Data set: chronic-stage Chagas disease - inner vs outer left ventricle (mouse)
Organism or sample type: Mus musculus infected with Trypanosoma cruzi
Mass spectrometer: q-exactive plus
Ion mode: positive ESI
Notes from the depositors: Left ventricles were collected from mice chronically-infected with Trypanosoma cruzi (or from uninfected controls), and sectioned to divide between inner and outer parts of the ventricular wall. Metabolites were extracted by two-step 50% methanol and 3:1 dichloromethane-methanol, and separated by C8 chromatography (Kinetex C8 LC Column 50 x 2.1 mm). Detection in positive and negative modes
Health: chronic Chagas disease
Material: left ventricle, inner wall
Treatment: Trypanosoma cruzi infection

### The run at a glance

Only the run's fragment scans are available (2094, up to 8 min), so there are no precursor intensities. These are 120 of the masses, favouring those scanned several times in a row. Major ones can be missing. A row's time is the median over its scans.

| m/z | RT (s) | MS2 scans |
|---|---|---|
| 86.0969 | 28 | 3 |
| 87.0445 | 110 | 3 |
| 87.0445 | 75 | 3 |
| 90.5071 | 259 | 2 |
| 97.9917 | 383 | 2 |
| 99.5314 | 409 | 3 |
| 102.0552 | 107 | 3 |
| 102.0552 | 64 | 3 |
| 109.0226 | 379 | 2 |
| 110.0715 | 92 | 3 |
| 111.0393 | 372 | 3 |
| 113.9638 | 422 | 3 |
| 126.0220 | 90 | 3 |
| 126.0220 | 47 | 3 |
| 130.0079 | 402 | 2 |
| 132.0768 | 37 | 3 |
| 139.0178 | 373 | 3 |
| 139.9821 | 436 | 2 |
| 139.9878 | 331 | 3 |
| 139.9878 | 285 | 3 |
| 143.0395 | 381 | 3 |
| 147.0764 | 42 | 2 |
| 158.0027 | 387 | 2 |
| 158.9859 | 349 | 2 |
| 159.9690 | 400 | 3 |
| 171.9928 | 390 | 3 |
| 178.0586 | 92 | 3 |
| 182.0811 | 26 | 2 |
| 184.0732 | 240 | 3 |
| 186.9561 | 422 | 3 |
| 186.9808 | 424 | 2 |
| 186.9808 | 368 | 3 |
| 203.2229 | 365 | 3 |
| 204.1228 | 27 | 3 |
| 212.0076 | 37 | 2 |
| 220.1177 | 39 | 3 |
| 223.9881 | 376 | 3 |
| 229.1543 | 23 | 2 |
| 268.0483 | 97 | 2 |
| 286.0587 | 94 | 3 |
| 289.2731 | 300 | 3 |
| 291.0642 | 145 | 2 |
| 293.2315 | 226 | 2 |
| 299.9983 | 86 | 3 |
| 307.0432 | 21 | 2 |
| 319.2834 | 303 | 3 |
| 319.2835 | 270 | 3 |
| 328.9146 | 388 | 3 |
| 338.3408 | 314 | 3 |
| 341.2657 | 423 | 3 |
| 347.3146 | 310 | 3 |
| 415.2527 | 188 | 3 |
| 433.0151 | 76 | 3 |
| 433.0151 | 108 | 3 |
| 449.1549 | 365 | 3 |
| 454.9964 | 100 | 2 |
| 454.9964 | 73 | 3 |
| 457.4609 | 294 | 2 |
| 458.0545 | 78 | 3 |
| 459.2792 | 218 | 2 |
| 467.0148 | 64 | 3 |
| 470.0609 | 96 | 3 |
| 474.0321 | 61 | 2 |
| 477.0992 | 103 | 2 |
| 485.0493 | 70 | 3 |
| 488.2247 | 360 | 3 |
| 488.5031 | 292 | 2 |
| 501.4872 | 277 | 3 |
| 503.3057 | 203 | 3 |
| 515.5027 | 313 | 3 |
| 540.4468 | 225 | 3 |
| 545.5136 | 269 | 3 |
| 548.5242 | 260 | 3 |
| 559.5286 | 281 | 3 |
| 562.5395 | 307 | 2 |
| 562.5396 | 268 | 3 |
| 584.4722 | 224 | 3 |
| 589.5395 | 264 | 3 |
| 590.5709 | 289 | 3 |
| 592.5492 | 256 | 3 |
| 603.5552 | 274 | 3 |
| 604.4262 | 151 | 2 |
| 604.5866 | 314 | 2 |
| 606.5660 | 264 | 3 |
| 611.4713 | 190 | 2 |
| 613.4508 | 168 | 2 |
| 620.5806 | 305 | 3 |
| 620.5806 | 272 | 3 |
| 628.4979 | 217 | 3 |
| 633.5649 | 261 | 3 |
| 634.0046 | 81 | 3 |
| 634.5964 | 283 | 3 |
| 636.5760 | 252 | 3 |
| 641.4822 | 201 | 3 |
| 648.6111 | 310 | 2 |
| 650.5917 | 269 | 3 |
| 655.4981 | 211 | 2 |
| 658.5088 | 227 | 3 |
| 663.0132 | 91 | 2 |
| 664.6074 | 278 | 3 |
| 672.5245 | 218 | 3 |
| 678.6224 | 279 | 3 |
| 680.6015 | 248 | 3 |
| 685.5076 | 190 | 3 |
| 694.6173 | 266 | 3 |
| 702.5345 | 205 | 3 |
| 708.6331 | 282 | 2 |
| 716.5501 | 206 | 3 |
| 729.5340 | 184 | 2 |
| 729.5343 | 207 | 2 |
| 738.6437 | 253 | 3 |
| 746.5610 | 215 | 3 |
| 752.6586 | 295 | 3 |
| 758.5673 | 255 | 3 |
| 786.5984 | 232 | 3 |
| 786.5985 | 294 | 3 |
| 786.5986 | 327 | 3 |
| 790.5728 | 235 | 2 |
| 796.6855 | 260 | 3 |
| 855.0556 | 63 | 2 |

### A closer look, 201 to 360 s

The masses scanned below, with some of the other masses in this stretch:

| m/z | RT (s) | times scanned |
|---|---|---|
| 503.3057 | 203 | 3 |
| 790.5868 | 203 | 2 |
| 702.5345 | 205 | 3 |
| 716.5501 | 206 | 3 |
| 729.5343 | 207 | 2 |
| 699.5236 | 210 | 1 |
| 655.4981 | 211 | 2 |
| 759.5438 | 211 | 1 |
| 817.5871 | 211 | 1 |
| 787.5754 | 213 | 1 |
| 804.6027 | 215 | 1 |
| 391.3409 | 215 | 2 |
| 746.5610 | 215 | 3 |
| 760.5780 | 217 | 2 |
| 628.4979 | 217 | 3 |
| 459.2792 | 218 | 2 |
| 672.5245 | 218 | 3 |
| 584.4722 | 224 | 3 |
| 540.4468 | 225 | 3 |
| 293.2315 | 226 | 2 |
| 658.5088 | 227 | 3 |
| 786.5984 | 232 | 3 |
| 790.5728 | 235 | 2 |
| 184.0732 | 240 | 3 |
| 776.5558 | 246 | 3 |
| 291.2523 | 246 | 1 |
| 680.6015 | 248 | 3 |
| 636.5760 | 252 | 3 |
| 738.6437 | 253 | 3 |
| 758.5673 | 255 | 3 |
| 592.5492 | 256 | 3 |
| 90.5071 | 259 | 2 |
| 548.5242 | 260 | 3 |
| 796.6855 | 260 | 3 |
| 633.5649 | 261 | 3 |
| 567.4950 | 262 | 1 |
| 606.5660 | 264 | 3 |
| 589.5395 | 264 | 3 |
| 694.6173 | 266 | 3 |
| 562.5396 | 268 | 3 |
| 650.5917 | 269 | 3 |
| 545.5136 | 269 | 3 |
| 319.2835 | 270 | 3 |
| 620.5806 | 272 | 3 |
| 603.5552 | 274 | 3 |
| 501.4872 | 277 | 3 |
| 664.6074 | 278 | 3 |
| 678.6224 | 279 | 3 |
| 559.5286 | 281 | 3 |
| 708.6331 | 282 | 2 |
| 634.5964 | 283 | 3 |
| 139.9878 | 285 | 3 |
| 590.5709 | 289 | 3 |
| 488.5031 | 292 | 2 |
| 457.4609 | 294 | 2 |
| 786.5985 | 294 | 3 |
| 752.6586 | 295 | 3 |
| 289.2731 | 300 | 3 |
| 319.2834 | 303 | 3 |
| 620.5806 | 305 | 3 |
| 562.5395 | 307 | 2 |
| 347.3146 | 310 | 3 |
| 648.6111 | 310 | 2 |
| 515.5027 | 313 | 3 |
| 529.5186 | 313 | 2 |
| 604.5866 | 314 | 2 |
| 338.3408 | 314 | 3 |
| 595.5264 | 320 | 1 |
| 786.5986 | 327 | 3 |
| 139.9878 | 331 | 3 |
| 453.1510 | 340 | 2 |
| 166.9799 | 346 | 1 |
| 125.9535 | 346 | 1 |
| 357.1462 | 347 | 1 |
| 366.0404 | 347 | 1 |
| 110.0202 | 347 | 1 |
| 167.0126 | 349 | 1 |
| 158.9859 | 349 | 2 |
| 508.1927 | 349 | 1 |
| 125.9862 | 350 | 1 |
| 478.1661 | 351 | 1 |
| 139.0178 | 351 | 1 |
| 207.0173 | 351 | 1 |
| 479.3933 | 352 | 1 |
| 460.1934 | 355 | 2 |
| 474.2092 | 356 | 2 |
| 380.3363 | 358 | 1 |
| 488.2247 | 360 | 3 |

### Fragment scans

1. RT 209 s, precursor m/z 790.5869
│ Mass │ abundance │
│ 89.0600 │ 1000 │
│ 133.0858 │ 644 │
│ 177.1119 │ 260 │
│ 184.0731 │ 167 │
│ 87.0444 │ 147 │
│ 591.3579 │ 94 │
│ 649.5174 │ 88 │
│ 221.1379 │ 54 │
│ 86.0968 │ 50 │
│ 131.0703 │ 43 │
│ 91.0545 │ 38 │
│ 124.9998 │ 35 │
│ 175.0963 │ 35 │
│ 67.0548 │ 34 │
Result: Likely formula C39H80O14 ([M+NH4]+, ion C39H84NO14+). Confidence 0.75. Class: Organooxygen compounds.

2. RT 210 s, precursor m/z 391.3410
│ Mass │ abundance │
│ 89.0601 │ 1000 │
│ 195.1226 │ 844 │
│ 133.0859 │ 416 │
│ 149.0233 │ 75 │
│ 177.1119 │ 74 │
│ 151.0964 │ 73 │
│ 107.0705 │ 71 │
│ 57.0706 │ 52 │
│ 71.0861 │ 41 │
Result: Likely 2-[2-[2-(2-tetradecoxyethoxy)ethoxy]ethoxy]ethanol, CCCCCCCCCCCCCCOCCOCCOCCOCCO or a close isomer (C22H46O5, [M+H]+). Confidence 0.72. Class: Organooxygen compounds.

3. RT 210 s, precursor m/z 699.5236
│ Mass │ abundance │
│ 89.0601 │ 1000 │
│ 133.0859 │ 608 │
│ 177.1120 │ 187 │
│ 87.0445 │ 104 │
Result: Tentatively CCCCCCCCCCCCCCOCCOCCOCCOCCOCCOCCOCCOCCOCCOCCOCCO or a related isomer (C36H74O12, [M+H]+). Confidence 0.60. Class: Organooxygen compounds.

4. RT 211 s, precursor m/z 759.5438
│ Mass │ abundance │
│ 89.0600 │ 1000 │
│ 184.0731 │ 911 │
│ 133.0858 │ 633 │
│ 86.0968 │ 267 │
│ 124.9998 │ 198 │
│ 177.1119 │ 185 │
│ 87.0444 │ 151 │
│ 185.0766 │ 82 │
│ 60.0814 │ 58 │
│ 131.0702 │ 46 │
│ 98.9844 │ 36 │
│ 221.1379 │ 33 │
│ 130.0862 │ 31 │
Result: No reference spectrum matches. No confident formula. By mass alone: 89.0600 C4H9O2+, 87.0444 C4H7O2+, 86.0968 C5H12N+, 60.0814 C3H10N+.

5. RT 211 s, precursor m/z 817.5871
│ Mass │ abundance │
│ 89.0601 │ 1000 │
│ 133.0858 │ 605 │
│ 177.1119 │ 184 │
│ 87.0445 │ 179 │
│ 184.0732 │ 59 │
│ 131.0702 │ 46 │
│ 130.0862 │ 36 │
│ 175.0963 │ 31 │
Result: Tentatively CCCCCCCCCCCCCOCCOCCOCCOCCOCCOCCOCCOCCOCCOCCOCCOCCOCCOCCO or a related isomer (C41H84O15, [M+H]+). Confidence 0.54.

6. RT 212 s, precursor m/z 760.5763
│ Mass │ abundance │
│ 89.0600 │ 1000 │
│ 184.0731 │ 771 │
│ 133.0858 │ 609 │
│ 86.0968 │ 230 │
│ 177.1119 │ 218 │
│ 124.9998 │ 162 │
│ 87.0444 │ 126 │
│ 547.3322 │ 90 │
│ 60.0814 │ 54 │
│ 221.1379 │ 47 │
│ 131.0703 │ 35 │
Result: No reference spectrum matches. No confident formula. By mass alone: 89.0600 C4H9O2+, 87.0444 C4H7O2+, 86.0968 C5H12N+, 60.0814 C3H10N+.

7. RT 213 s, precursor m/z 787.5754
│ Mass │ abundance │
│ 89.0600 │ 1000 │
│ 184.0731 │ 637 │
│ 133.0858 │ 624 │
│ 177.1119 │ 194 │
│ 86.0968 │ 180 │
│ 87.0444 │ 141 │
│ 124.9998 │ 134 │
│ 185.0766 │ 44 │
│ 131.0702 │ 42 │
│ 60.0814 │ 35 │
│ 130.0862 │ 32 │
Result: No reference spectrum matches. No confident formula. By mass alone: 89.0600 C4H9O2+, 87.0444 C4H7O2+, 86.0968 C5H12N+.

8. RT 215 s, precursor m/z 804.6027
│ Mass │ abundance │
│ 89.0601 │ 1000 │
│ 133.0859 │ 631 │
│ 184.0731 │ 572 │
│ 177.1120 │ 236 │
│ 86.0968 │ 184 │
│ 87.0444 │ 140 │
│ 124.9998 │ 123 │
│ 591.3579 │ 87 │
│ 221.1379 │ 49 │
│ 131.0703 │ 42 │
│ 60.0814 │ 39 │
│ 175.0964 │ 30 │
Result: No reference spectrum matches. No confident formula. By mass alone: 89.0601 C4H9O2+, 87.0444 C4H7O2+, 86.0968 C5H12N+.

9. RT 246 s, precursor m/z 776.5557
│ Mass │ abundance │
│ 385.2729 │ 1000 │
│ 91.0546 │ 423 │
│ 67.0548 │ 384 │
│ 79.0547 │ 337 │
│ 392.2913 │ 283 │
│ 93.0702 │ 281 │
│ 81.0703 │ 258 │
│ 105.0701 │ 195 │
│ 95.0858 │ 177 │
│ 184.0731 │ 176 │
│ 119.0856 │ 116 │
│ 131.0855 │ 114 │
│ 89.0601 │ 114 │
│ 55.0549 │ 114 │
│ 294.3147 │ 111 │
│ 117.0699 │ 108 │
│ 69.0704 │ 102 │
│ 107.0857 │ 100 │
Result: Ion formula probably C45H79NO7P+. Confidence 0.85. Class: Glycerophospholipids.

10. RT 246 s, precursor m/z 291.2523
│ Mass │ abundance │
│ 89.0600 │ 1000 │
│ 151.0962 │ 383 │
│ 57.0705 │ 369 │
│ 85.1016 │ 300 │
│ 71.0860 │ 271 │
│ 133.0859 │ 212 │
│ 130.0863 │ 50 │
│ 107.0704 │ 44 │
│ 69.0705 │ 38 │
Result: Tentatively 2-[2-(2-decoxyethoxy)ethoxy]ethanol, CCCCCCCCCCOCCOCCOCCO or a related isomer (C16H34O4, [M+H]+). Confidence 0.54.

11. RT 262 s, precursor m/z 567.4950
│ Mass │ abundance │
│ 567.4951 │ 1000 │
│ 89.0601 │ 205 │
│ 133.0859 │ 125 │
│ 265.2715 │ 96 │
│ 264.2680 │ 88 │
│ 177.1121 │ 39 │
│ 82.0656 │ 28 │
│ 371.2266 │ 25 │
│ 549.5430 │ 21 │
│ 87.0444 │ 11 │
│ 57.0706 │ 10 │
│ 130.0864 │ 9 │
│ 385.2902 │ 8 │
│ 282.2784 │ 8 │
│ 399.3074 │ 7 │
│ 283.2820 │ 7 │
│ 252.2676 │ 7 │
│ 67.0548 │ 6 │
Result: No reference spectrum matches. No confident formula. By mass alone: 89.0601 C4H9O2+, 87.0444 C4H7O2+, 82.0656 C5H8N+, 57.0706 C4H9+.

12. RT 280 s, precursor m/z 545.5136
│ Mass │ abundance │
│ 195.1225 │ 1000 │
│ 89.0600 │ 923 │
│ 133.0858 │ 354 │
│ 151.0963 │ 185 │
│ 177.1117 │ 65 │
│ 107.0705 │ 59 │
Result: Tentatively 2-[2-[2-(2-pentacosoxyethoxy)ethoxy]ethoxy]ethanol, CCCCCCCCCCCCCCCCCCCCCCCCCOCCOCCOCCOCCO or a related isomer (C33H68O5, [M+H]+). Confidence 0.53.

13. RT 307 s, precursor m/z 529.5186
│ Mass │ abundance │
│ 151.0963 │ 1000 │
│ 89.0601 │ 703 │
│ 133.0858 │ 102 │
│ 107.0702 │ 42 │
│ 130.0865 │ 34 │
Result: Ion formula probably C33H69O4+. Confidence 0.80.

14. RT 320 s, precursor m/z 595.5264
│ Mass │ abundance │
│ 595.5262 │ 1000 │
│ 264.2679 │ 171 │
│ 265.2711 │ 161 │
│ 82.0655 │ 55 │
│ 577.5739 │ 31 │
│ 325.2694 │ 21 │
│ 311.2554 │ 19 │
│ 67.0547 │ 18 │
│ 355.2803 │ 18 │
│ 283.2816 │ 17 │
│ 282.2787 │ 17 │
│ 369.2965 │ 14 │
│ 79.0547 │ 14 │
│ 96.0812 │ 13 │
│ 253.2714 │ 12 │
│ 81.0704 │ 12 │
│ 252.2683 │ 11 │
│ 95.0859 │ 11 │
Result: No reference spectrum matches. No confident formula. By mass alone: 96.0812 C6H10N+, 82.0655 C5H8N+, 81.0704 C6H9+, 79.0547 C6H7+, 67.0547 C5H7+.

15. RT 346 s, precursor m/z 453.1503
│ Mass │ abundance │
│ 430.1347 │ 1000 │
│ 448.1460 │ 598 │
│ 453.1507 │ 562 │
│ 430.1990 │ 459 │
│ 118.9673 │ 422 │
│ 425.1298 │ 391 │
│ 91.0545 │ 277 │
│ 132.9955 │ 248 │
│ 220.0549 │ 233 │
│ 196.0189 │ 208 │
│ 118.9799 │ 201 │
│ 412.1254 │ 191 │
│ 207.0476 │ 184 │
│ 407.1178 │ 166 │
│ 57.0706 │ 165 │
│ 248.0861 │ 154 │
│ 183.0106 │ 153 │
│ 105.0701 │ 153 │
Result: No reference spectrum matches. No confident formula. By mass alone: 105.0701 C8H9+, 91.0545 C7H7+, 57.0706 C4H9+.

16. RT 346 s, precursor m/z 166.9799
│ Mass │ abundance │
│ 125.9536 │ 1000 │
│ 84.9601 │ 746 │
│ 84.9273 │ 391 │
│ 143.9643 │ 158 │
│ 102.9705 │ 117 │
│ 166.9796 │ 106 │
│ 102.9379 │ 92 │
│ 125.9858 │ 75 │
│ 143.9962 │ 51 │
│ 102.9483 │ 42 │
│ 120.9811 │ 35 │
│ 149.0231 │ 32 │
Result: Likely inorganic or metal-containing ion. Confidence 0.80.

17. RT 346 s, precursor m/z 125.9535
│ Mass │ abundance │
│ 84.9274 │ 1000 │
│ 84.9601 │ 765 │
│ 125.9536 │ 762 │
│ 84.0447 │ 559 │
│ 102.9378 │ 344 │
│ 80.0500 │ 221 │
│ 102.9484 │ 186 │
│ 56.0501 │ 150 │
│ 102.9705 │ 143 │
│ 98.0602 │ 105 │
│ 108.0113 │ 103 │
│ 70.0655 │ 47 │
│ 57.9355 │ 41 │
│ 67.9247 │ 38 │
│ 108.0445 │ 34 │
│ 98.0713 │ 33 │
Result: Likely inorganic or metal-containing ion. Confidence 0.80.

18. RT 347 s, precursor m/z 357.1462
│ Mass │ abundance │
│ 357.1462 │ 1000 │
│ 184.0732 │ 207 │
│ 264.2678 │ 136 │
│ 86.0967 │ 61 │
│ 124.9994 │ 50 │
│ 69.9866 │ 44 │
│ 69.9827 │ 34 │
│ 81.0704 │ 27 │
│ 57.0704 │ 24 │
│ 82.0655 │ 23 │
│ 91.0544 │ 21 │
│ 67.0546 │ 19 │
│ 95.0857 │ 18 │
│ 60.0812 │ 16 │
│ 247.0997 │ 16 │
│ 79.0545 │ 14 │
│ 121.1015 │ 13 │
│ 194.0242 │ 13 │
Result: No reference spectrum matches. No confident formula. By mass alone: 91.0544 C7H7+, 86.0967 C5H12N+, 82.0655 C5H8N+, 81.0704 C6H9+, 57.0704 C4H9+.

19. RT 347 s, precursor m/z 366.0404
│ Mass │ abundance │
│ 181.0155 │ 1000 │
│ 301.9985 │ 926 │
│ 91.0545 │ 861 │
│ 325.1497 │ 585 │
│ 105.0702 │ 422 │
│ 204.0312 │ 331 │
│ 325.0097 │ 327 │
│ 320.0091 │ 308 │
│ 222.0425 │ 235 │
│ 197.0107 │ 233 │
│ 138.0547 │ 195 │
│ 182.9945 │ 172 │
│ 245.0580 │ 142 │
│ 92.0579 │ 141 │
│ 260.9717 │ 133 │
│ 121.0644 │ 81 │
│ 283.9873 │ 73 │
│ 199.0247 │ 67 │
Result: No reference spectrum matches. No confident formula. By mass alone: 105.0702 C8H9+, 91.0545 C7H7+.

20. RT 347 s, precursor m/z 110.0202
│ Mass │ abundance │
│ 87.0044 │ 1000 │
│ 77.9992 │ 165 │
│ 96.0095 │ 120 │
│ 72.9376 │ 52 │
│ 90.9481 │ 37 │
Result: Likely inorganic or metal-containing ion. This scan alone may not settle the call. Confidence 0.90.

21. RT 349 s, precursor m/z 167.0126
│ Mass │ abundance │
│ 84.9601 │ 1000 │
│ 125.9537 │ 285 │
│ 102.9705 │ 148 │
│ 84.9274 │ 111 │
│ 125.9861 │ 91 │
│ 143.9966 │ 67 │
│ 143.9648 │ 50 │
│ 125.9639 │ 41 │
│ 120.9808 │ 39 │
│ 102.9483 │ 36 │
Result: Likely inorganic or metal-containing ion. Confidence 0.80.

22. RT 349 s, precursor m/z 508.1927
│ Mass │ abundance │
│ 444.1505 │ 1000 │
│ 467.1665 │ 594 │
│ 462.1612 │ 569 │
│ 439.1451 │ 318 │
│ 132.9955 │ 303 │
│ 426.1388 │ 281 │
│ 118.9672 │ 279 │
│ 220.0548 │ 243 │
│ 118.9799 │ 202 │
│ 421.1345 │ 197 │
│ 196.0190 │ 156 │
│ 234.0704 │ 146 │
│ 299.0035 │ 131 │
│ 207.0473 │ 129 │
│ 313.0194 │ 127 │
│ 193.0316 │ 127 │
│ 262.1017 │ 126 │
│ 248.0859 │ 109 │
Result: Likely iron adduct ion: FeC17H39N3O9Na+. Confidence 0.81.

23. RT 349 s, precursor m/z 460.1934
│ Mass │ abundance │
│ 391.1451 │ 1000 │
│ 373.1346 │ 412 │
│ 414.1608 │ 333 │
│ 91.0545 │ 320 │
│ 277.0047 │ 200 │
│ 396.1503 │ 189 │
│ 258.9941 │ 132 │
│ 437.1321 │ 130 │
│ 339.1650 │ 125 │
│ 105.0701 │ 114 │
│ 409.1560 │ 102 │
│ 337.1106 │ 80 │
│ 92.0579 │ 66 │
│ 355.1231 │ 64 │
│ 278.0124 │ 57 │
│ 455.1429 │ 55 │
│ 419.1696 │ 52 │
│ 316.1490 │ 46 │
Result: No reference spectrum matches. No confident formula. By mass alone: 105.0701 C8H9+, 91.0545 C7H7+.

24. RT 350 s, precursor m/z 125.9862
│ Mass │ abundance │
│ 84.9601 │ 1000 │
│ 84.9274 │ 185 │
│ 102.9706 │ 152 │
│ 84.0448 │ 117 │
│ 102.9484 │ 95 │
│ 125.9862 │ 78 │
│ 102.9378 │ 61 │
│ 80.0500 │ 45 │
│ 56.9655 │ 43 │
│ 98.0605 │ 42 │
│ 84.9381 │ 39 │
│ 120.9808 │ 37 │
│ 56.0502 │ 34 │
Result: Likely calcium adduct ion: CaC3H4NO2+. Confidence 0.65.

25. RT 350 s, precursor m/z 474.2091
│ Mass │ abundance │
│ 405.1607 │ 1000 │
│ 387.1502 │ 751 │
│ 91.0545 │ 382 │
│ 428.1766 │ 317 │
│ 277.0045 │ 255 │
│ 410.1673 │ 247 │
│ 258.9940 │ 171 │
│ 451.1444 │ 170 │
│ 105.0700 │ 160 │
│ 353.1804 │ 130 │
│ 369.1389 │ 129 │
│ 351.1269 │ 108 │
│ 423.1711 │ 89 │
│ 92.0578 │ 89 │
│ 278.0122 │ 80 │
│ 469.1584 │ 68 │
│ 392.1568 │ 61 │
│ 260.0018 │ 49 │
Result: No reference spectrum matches. No confident formula. By mass alone: 105.0700 C8H9+, 91.0545 C7H7+.

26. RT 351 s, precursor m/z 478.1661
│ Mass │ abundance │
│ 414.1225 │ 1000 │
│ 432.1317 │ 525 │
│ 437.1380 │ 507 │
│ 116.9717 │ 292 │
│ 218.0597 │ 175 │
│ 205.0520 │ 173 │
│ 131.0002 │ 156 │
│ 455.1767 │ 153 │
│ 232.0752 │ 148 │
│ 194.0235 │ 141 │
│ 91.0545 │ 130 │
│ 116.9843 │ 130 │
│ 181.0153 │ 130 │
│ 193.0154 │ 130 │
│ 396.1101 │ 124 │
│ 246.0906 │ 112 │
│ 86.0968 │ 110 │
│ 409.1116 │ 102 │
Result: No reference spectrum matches. No confident formula. By mass alone: 91.0545 C7H7+, 86.0968 C5H12N+.

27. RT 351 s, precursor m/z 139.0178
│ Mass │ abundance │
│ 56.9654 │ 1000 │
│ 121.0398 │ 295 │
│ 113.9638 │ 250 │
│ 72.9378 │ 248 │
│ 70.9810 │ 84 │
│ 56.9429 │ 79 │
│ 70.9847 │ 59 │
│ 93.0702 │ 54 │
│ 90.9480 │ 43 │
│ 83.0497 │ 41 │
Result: Likely calcium adduct ion: CaC4H7N2O+. Confidence 0.92.

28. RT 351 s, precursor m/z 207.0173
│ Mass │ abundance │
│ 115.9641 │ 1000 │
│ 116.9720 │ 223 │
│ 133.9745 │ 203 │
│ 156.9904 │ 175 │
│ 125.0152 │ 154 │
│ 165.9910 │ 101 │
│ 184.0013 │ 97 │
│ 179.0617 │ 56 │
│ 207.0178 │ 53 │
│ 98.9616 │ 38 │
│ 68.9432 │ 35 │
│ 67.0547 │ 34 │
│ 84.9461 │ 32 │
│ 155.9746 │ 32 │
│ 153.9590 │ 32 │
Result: Likely inorganic or metal-containing ion. Confidence 0.80.

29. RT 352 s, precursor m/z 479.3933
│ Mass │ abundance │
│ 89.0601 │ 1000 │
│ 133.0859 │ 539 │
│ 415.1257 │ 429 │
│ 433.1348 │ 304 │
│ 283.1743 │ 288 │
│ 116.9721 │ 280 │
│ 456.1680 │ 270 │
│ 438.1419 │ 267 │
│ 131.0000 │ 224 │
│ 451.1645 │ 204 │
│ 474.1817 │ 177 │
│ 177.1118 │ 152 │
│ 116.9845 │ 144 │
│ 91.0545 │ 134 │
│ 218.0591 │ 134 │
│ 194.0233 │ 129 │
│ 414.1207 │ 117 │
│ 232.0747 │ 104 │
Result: Likely formula C26H54O7 ([M+H]+, ion C26H55O7+). Much of the strong signal is not assigned to this ion.

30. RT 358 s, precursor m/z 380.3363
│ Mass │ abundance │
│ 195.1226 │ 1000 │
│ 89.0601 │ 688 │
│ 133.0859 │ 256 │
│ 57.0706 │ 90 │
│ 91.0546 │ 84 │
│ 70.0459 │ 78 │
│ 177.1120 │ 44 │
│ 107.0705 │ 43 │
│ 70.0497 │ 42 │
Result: Tentatively 3,6,9,12-Tetraoxatetracosan-1-ol, CCCCCCCCCCCCOCCOCCOCCOCCO or a related isomer (C20H42O5, [M+NH4]+). Confidence 0.68. Class: Organooxygen compounds.

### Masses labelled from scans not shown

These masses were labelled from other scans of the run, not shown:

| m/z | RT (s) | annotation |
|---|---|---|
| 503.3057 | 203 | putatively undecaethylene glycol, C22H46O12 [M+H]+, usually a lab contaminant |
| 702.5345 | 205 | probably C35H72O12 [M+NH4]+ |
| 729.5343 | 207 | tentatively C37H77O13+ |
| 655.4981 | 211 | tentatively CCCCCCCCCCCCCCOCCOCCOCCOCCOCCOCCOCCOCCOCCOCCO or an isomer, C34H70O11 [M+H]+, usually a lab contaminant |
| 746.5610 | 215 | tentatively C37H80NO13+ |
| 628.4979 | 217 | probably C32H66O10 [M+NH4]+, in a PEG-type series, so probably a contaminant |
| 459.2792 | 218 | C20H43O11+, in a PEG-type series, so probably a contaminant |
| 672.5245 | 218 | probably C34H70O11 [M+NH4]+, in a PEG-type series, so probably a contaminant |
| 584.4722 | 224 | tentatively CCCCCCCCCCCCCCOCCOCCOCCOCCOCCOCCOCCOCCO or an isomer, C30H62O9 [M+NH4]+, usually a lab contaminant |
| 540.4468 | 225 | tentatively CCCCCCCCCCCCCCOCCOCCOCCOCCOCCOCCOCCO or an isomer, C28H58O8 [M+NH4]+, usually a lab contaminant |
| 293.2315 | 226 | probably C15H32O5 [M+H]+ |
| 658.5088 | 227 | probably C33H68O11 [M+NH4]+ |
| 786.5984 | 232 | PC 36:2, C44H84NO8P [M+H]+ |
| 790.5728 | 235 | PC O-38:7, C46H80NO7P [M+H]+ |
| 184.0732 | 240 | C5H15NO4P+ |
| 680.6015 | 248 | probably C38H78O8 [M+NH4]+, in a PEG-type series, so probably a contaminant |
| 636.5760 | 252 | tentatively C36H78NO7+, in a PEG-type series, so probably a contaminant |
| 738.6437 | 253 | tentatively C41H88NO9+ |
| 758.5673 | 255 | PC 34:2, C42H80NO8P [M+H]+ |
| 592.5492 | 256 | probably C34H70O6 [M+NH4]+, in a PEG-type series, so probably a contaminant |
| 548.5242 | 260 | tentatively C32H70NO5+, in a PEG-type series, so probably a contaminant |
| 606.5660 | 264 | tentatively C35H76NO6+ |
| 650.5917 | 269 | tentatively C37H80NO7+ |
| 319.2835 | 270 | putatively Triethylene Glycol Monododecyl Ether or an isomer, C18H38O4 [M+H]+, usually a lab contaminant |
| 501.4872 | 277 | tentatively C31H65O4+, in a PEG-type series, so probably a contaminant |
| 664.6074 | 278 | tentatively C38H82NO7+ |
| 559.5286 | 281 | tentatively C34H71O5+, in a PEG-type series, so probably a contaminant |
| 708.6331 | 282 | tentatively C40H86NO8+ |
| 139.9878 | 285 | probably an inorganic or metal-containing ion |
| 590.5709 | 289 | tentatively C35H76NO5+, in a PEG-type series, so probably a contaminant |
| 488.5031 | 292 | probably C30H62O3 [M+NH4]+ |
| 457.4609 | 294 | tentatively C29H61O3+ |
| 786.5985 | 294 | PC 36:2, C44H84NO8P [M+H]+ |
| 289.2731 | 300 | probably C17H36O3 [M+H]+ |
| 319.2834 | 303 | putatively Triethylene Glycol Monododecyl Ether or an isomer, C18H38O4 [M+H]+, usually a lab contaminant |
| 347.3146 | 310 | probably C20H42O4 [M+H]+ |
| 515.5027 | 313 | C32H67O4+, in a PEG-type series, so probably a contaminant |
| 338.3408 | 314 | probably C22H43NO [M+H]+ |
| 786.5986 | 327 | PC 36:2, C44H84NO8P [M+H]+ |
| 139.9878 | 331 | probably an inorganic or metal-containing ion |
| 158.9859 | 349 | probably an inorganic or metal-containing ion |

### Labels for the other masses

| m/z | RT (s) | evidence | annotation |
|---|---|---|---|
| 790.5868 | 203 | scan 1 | probably C39H80O14 [M+NH4]+ |
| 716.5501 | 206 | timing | probably [M+NH4]+ of the molecule that gives 699.5236 (C36H74O12), usually a lab contaminant |
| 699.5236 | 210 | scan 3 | tentatively CCCCCCCCCCCCCCOCCOCCOCCOCCOCCOCCOCCOCCOCCOCCOCCO or an isomer, C36H74O12 [M+H]+, usually a lab contaminant |
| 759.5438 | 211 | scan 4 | no label |
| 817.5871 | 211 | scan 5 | tentatively CCCCCCCCCCCCCOCCOCCOCCOCCOCCOCCOCCOCCOCCOCCOCCOCCOCCOCCO or an isomer, C41H84O15 [M+H]+, usually a lab contaminant |
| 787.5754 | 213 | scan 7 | no label |
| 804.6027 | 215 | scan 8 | no label |
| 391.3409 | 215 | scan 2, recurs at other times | likely 2-[2-[2-(2-tetradecoxyethoxy)ethoxy]ethoxy]ethanol or an isomer, C22H46O5 [M+H]+, usually a lab contaminant (perhaps background, or a peak's tail) |
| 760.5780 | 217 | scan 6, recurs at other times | no label (perhaps background, or a peak's tail) |
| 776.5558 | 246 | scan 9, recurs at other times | tentatively C45H79NO7P+ (perhaps background, or a peak's tail) |
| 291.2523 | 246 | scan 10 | tentatively 2-[2-(2-decoxyethoxy)ethoxy]ethanol or an isomer, C16H34O4 [M+H]+, usually a lab contaminant |
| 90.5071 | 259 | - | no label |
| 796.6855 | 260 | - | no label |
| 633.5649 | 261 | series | probably a PEG-type polymer or detergent, one of a series 44.026 Da apart in neutral mass |
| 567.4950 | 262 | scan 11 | no label |
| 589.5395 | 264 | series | probably a PEG-type polymer or detergent, one of a series 44.026 Da apart in neutral mass |
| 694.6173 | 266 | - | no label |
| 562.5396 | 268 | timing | probably [M+NH4]+ of the molecule that gives 545.5136 (C33H68O5), usually a lab contaminant |
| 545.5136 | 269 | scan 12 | tentatively 2-[2-[2-(2-pentacosoxyethoxy)ethoxy]ethoxy]ethanol or an isomer, C33H68O5 [M+H]+, usually a lab contaminant |
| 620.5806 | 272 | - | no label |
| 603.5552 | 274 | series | probably a PEG-type polymer or detergent, one of a series 44.026 Da apart in neutral mass |
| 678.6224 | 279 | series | probably a PEG-type polymer or detergent, one of a series 44.026 Da apart in neutral mass |
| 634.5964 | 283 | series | probably a PEG-type polymer or detergent, one of a series 44.026 Da apart in neutral mass |
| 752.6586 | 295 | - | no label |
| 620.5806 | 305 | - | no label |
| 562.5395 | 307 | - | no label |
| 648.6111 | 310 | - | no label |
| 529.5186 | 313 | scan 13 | tentatively C33H69O4+ |
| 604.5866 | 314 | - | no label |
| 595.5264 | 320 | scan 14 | no label |
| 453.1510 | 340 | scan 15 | no label |
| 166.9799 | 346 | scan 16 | probably an inorganic or metal-containing ion |
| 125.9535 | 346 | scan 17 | probably an inorganic or metal-containing ion |
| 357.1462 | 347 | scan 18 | no label |
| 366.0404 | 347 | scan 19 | no label |
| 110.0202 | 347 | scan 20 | probably an inorganic or metal-containing ion |
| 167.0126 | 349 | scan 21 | probably an inorganic or metal-containing ion |
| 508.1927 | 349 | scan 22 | probably an iron adduct ion |
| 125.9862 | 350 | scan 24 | probably a calcium adduct ion |
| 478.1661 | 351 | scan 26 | no label |
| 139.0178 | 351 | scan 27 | probably a calcium adduct ion |
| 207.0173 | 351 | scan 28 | probably an inorganic or metal-containing ion |
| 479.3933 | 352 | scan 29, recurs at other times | probably C26H54O7 [M+H]+ (the spectrum may be mixed) (perhaps background, or a peak's tail) |
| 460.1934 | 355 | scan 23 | no label |
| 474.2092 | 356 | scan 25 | no label |
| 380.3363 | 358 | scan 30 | tentatively 3,6,9,12-Tetraoxatetracosan-1-ol or an isomer, C20H42O5 [M+NH4]+, usually a lab contaminant |
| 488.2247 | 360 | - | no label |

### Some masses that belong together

- At 210 s, 2 masses probably come from one molecule, tentatively CCCCCCCCCCCCCCOCCOCCOCCOCCOCCOCCOCCOCCOCCOCCOCCO or an isomer (C36H74O12), usually a lab contaminant: 699.5236 [M+H]+ and 716.5501 [M+NH4]+.
- At 269 s, 2 masses probably come from one molecule, tentatively 2-[2-[2-(2-pentacosoxyethoxy)ethoxy]ethoxy]ethanol or an isomer (C33H68O5), usually a lab contaminant: 545.5136 [M+H]+ and 562.5396 [M+NH4]+.